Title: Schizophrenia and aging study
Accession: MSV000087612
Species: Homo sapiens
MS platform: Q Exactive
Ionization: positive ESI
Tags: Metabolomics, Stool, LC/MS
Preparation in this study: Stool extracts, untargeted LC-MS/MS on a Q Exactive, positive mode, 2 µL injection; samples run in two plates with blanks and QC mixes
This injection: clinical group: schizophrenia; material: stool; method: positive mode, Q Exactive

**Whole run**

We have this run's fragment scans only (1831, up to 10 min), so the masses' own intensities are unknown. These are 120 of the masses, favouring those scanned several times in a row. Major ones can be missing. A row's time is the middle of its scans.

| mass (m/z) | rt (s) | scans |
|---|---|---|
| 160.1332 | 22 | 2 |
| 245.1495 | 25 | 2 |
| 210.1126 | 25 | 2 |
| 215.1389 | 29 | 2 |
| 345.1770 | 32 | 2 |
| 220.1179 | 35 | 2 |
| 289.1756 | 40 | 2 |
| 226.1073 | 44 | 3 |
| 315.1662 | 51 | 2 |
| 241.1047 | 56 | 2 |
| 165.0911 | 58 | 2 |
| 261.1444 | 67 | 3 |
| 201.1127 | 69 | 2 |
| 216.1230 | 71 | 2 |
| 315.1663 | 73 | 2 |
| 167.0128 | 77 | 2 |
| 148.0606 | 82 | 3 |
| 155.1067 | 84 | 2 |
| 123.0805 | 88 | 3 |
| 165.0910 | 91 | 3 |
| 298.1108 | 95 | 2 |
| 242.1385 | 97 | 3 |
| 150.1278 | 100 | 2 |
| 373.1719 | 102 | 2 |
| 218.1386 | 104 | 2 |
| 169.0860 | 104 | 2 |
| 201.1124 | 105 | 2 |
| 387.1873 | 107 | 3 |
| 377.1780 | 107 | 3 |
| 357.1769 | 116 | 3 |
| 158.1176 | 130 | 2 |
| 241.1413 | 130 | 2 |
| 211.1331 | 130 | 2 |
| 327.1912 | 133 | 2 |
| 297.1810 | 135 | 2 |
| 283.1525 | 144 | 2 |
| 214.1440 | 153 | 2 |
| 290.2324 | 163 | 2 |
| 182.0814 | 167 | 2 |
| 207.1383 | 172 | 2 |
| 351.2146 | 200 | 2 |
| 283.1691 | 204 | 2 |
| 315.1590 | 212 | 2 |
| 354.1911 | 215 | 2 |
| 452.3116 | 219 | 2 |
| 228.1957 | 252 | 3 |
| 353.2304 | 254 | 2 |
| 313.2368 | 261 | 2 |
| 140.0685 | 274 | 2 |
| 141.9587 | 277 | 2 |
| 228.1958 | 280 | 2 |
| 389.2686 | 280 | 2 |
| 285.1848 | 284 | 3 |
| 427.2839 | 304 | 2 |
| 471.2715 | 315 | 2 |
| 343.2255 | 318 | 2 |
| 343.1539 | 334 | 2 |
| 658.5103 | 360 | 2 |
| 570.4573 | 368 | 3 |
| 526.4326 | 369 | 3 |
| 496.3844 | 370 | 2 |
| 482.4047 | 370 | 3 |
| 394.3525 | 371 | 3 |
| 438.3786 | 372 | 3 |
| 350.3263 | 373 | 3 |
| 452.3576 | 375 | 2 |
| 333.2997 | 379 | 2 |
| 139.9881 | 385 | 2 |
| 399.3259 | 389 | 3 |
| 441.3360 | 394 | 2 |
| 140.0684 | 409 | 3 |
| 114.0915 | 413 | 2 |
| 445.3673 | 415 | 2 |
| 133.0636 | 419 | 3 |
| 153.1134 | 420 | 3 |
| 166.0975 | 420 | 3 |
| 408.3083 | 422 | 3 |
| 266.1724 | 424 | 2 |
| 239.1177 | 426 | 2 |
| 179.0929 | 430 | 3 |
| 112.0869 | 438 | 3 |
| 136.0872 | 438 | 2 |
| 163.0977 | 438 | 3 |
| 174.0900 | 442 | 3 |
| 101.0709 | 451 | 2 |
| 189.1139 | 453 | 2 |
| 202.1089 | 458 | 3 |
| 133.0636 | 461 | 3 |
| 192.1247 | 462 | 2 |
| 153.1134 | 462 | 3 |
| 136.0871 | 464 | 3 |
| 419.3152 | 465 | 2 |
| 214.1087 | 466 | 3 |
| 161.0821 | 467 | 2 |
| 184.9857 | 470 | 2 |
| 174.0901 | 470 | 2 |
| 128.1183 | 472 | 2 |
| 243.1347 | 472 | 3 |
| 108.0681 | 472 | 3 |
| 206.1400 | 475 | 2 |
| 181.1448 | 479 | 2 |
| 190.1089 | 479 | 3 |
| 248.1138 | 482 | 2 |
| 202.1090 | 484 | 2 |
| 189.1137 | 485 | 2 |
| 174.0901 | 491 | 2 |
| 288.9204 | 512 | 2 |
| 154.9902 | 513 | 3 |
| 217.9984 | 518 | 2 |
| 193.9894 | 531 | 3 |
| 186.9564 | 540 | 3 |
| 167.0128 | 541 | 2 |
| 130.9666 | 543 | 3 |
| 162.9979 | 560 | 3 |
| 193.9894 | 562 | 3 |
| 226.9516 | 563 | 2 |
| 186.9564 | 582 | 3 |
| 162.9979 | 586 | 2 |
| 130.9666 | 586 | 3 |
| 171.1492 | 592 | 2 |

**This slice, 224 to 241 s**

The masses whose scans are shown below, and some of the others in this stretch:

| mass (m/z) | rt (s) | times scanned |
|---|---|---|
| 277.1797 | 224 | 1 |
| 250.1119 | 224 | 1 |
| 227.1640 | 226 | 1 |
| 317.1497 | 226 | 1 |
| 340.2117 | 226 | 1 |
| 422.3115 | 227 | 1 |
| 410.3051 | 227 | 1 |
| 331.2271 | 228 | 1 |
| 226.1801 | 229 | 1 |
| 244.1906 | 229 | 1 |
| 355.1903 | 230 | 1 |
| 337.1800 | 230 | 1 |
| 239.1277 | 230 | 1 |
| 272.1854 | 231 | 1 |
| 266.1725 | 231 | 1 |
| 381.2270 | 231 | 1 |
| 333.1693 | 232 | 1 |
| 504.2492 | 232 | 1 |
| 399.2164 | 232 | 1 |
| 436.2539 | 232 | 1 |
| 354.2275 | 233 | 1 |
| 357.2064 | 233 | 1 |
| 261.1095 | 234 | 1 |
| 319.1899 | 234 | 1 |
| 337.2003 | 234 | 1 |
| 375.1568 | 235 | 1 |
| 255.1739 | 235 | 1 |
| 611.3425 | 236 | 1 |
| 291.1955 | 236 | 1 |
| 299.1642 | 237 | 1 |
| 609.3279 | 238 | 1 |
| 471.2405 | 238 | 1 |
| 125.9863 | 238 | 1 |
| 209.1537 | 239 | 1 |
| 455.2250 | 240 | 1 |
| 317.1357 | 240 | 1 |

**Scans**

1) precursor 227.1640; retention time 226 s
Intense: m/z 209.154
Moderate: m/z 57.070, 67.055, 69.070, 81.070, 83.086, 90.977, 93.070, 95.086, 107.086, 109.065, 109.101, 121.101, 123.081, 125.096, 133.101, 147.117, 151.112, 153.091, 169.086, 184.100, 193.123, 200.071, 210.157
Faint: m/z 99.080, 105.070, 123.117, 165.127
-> Peaks explained: 209.154 C13H21O2+, 123.081 C8H11O+, 109.101 C8H13+. Ion formula C13H23O3+; adduct and structure open. Confidence 1.00.

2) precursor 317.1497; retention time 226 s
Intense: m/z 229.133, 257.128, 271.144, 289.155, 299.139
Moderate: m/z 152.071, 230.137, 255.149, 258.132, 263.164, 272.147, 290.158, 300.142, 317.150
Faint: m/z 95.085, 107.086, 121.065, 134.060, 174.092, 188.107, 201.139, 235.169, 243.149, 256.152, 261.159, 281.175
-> Peaks explained: 289.155 C16H21N2O3+, 229.133 C14H17N2O+. C17H21N2O4+; most likely C17H20N2O4 as [M+H]+. No structure assigned. Confidence 0.84. Class: Tetrapyrroles and derivatives.
Chance of each structure for C17H20N2O4 [M+H]+: 11% CCC1=C(C)C(=O)NC1=Cc1[nH]c(C=O)c(CCC(=O)O)c1C (in silico) | 5% CCC1=C(C)C(=Cc2[nH]c(C=O)c(CCC(=O)O)c2C)NC1=O (in silico) | 84% none of these

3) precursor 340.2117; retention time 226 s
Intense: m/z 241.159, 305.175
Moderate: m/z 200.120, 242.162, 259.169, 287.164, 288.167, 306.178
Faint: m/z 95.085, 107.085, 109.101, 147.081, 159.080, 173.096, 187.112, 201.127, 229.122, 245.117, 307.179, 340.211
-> C18H30NO5+; most likely C18H26O5 as [M+NH4]+. No structure assigned. Confidence 0.99.

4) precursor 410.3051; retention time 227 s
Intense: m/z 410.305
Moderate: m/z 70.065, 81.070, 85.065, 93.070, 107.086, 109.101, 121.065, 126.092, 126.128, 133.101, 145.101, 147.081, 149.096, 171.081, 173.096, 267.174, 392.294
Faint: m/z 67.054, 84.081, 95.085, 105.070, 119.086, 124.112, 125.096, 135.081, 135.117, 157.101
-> Fragment formulas: 392.294 C27H38NO+, 171.081 C12H11O+, 107.086 C8H11+, 70.065 C4H8N+. Ion formula C27H40NO2+; adduct and structure open. Confidence 0.99.

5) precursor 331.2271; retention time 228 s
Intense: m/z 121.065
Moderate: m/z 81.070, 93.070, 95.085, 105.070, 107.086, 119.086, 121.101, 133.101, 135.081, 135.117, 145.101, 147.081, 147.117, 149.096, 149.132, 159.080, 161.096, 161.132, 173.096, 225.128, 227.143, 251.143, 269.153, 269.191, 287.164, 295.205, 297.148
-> Assigned ions: 161.132 C12H17+, 135.117 C10H15+, 121.065 C8H9O+. C21H31O3+; most likely C21H30O3 as [M+H]+. No structure assigned. Confidence 0.94.
Chance of each structure for C21H30O3 [M+H]+: 5% CC(O)(O)C1CCC2C3CC=C4CC(=O)C=CC4(C)C3CCC21C | 3% CC(O)C1(O)CCC2C3CCC4=CC(=O)C=CC4(C)C3CCC21C (in silico) | 3% COc1ccc2c(c1)CCC1C2CCC2(C)C1CCC2(O)C(C)O | 89% none of these

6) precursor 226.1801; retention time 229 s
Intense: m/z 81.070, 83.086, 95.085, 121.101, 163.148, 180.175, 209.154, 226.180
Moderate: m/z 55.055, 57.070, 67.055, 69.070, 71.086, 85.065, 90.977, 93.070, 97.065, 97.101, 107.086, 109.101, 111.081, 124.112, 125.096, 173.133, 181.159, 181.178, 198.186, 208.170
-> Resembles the [M+H-H2O]+ spectrum of FA 13:1;O2 (m/z 227.1642); the precursor differs by +HN -O. That gives C13H24NO2+. Probably O replaced by NH (such as acid to amide); the site is not known. The link is tentative.

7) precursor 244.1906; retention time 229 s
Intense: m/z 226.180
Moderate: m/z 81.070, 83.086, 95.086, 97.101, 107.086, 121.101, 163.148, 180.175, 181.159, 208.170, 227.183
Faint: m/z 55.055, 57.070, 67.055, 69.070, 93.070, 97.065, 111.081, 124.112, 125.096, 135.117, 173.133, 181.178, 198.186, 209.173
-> C13H26NO3+; most likely C13H25NO3 as [M+H]+. No structure assigned. Confidence 0.98.
Chance of each structure for C13H25NO3 [M+H]+: 21% 13-amino-13-oxotridecanoic acid, NC(=O)CCCCCCCCCCCC(=O)O (in silico) | 79% none of these

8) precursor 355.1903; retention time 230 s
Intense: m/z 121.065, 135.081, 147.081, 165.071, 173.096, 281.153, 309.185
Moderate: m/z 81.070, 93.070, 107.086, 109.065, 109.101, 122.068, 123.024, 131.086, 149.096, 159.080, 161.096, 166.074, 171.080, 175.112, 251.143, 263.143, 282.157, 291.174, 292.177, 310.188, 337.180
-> Ion formula C22H27O4+; adduct and structure open. Confidence 1.00.

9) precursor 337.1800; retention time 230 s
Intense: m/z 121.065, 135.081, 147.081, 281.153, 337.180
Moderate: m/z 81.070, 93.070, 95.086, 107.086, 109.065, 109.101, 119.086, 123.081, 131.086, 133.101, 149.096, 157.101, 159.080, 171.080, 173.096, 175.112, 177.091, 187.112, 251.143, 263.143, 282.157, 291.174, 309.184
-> Assigned product ions: 281.153 C19H21O2+, 121.065 C8H9O+. Ion formula probably C22H25O3+. Confidence 0.86.

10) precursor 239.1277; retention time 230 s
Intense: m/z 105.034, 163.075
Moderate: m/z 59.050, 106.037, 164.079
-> Fragments: 163.075 C10H11O2+, 105.034 C7H5O+, 59.050 C3H7O+. C13H19O4+; most likely C13H18O4 as [M+H]+. No structure assigned. Confidence 0.98.
Chance of each structure for C13H18O4 [M+H]+: 14% 2-[2-(2-methoxyethoxy)ethoxy]-1-phenylethanone, COCCOCCOCC(=O)c1ccccc1 | 9% 1-(2-hydroxypropoxy)propan-2-yl benzoate, CC(O)COCC(C)OC(=O)c1ccccc1 | 77% none of these

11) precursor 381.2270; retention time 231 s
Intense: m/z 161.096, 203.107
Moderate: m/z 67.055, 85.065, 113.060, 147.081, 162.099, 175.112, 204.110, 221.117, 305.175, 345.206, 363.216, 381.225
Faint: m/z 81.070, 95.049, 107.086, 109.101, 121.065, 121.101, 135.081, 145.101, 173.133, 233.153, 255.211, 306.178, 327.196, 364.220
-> Fragment formulas: 221.117 C13H17O3+, 203.107 C13H15O2+, 161.096 C11H13O+. Ion formula probably C21H33O6+. Confidence 0.84.

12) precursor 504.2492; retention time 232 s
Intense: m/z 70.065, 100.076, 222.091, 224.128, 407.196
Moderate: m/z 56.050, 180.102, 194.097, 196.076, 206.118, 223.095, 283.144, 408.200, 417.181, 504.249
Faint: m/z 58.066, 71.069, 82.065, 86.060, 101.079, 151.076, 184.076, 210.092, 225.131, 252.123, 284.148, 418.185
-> C29H34N3O5+; most likely C29H33N3O5 as [M+H]+. No structure assigned. Confidence 1.00.
Chance of each structure for C29H33N3O5 [M+H]+: 9% COc1ccccc1OCCNCC(COc1cccc2[nH]c3ccccc3c12)OC(=O)C1CCCN1 (in silico) | 8% COc1ccccc1OCCN(CC(O)COc1cccc2[nH]c3ccccc3c12)C(=O)C1CCCN1 (in silico) | 83% none of these

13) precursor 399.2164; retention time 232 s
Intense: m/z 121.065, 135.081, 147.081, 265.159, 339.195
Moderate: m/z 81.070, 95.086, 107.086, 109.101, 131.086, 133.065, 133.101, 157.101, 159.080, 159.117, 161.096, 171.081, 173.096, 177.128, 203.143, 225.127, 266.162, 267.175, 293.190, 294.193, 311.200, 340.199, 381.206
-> Ion formula C24H31O5+; adduct and structure open. Confidence 0.99.

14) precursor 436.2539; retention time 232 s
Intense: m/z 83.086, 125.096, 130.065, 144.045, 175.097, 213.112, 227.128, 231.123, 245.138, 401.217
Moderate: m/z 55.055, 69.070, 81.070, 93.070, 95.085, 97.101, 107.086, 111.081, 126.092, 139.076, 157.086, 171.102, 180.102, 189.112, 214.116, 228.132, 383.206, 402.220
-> Fragments: 401.217 C20H33O8+, 227.128 C12H19O4+, 213.112 C11H17O4+, 83.086 C6H11+. Ion formula C20H38NO9+; adduct and structure open. Confidence 0.99. Class: Glycerolipids.

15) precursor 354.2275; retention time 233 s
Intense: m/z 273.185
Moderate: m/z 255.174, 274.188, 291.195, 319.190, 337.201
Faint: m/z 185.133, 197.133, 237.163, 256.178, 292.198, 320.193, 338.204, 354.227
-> C19H32NO5+; most likely C19H28O5 as [M+NH4]+. No structure assigned. Confidence 0.99.

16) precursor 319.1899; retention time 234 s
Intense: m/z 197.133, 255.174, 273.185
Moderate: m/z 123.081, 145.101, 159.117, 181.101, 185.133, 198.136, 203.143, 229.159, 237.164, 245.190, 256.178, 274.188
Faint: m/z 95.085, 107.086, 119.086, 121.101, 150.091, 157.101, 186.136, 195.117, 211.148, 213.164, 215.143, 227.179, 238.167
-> Appears at about the same time as scan 15, and the two masses fit one molecule, C19H28O5, as [M+NH4]+ there and [M+H-H2O]+ here. The ion is then C19H27O4+.

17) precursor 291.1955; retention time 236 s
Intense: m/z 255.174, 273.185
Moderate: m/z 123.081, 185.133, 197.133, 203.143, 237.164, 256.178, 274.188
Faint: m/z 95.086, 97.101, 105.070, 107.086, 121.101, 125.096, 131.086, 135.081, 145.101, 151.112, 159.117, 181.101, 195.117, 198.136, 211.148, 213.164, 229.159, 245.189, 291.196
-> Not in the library, but it fragments like 14 alpha-hydroxytestosterone (CC12CCC(=O)C=C1CCC1C2CCC2(C)C(O)CCC12O) offset by -14.0157 = -CH2. Formula C18H26O3, [M+H]+. The formula is firmer than the structure.

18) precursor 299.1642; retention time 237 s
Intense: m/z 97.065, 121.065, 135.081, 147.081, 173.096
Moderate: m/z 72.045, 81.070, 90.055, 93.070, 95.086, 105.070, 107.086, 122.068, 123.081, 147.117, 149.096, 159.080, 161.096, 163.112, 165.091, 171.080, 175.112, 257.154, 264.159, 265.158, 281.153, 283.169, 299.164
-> C19H23O3+; most likely C19H22O3 as [M+H]+. No structure assigned. Confidence 0.93.
Chance of each structure for C19H22O3 [M+H]+: 10% androsta-1,4-diene-3,11,17-trione, CC12C=CC(=O)C=C1CCC1C2C(=O)CC2(C)C(=O)CCC12 | 90% none of these

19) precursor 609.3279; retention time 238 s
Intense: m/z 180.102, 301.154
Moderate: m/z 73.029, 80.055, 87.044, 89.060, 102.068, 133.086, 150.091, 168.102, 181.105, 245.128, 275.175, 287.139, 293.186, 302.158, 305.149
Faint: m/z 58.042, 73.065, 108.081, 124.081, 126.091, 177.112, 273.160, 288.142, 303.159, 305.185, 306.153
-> Peaks explained: 305.149 C16H21N2O4+, 301.154 C17H21N2O3+, 180.102 C10H14NO2+, 168.102 C9H14NO2+. Ion formula C33H45N4O7+; adduct and structure open. Confidence 0.97.

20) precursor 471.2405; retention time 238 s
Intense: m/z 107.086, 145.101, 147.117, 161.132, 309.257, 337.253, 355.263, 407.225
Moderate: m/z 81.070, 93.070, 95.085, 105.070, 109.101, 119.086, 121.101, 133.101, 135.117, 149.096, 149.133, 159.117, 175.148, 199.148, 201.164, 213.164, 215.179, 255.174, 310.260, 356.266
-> Peaks explained: 407.225 C23H35O4S+, 309.257 C23H33+, 161.132 C12H17+, 147.117 C11H15+, 145.101 C11H13+, 107.086 C8H11+. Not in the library, but it fragments like 12-Ketolithocholic acid (CC(CCC(=O)O)C1CCC2C3CCC4CC(O)CCC4(C)C3CC(=O)C12C) offset by +79.9568 = +O3S. That gives C24H38O7S ([M+H]+). The link is tentative.

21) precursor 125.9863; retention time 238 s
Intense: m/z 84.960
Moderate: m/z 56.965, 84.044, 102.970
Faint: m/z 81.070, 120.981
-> Reads as calcium adduct ion (CaC3H4NO2+). Confidence 0.65.

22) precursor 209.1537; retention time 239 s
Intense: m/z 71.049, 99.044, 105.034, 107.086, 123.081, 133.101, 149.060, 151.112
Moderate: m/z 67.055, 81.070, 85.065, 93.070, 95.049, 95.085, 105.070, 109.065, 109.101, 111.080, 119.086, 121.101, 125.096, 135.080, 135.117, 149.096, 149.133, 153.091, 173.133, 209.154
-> Ion formula C13H21O2+; adduct and structure open. Confidence 1.00.

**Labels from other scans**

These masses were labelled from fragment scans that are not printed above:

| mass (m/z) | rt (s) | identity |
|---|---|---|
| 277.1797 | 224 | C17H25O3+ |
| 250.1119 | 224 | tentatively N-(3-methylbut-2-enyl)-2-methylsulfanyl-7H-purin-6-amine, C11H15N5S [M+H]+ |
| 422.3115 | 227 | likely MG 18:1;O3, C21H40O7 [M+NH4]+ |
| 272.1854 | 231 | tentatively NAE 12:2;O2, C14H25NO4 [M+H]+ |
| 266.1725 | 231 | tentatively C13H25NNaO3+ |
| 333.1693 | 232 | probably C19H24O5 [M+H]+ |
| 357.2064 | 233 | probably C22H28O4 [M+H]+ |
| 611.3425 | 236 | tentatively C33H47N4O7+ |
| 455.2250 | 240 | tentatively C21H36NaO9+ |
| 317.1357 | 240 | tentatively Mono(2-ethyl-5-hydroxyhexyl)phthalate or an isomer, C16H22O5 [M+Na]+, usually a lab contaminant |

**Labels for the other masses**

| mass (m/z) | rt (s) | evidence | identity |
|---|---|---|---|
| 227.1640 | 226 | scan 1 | C13H23O3+ |
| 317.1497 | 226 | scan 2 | probably C17H20N2O4 [M+H]+ |
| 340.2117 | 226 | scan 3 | probably C18H26O5 [M+NH4]+ |
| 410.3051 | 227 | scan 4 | C27H40NO2+ |
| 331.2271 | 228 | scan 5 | probably C21H30O3 [M+H]+ |
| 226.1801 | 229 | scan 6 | C13H24NO2+ |
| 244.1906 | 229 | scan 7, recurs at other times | probably C13H25NO3 [M+H]+ (perhaps background, or a peak's tail) |
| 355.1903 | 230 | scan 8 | C22H27O4+ |
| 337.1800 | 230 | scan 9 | tentatively C22H25O3+ |
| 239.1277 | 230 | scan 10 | probably C13H18O4 [M+H]+ |
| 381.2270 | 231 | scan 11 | tentatively C21H33O6+ |
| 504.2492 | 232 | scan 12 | probably C29H33N3O5 [M+H]+ |
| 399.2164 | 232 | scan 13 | C24H31O5+ |
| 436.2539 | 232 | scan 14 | C20H38NO9+ |
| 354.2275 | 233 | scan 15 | probably C19H28O5 [M+NH4]+ |
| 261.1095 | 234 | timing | probably [M+Na]+ of the molecule that gives 239.1277 (C13H18O4) |
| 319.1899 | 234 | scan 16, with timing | probably [M+H-H2O]+ of the molecule that gives 354.2275 (C19H28O5) |
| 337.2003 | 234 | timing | probably [M+H]+ of the molecule that gives 354.2275 (C19H28O5) |
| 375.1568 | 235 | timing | probably [M+K]+ of the molecule that gives 354.2275 (C19H28O5) |
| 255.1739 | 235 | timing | probably [M+H-2H2O]+ of the molecule that gives 291.1955 (C18H26O3) |
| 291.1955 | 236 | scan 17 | probably C18H26O3 [M+H]+ |
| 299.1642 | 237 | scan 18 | probably C19H22O3 [M+H]+ |
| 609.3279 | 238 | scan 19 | C33H45N4O7+ |
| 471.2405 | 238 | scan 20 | probably C24H38O7S [M+H]+ |
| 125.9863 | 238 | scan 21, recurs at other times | probably a calcium adduct ion (perhaps background, or a peak's tail) |
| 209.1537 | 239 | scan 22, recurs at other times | C13H21O2+ (perhaps background, or a peak's tail) |

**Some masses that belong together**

- At 230 s, 2 masses probably come from one molecule, C13H18O4: 239.1277 [M+H]+ and 261.1095 [M+Na]+.
- At 233 s, 4 masses probably come from one molecule, C19H28O5: 354.2275 [M+NH4]+, 337.2003 [M+H]+, 375.1568 [M+K]+ and 319.1899 [M+H-H2O]+.
- At 236 s, 2 masses probably come from one molecule, C18H26O3: 291.1955 [M+H]+ and 255.1739 [M+H-2H2O]+.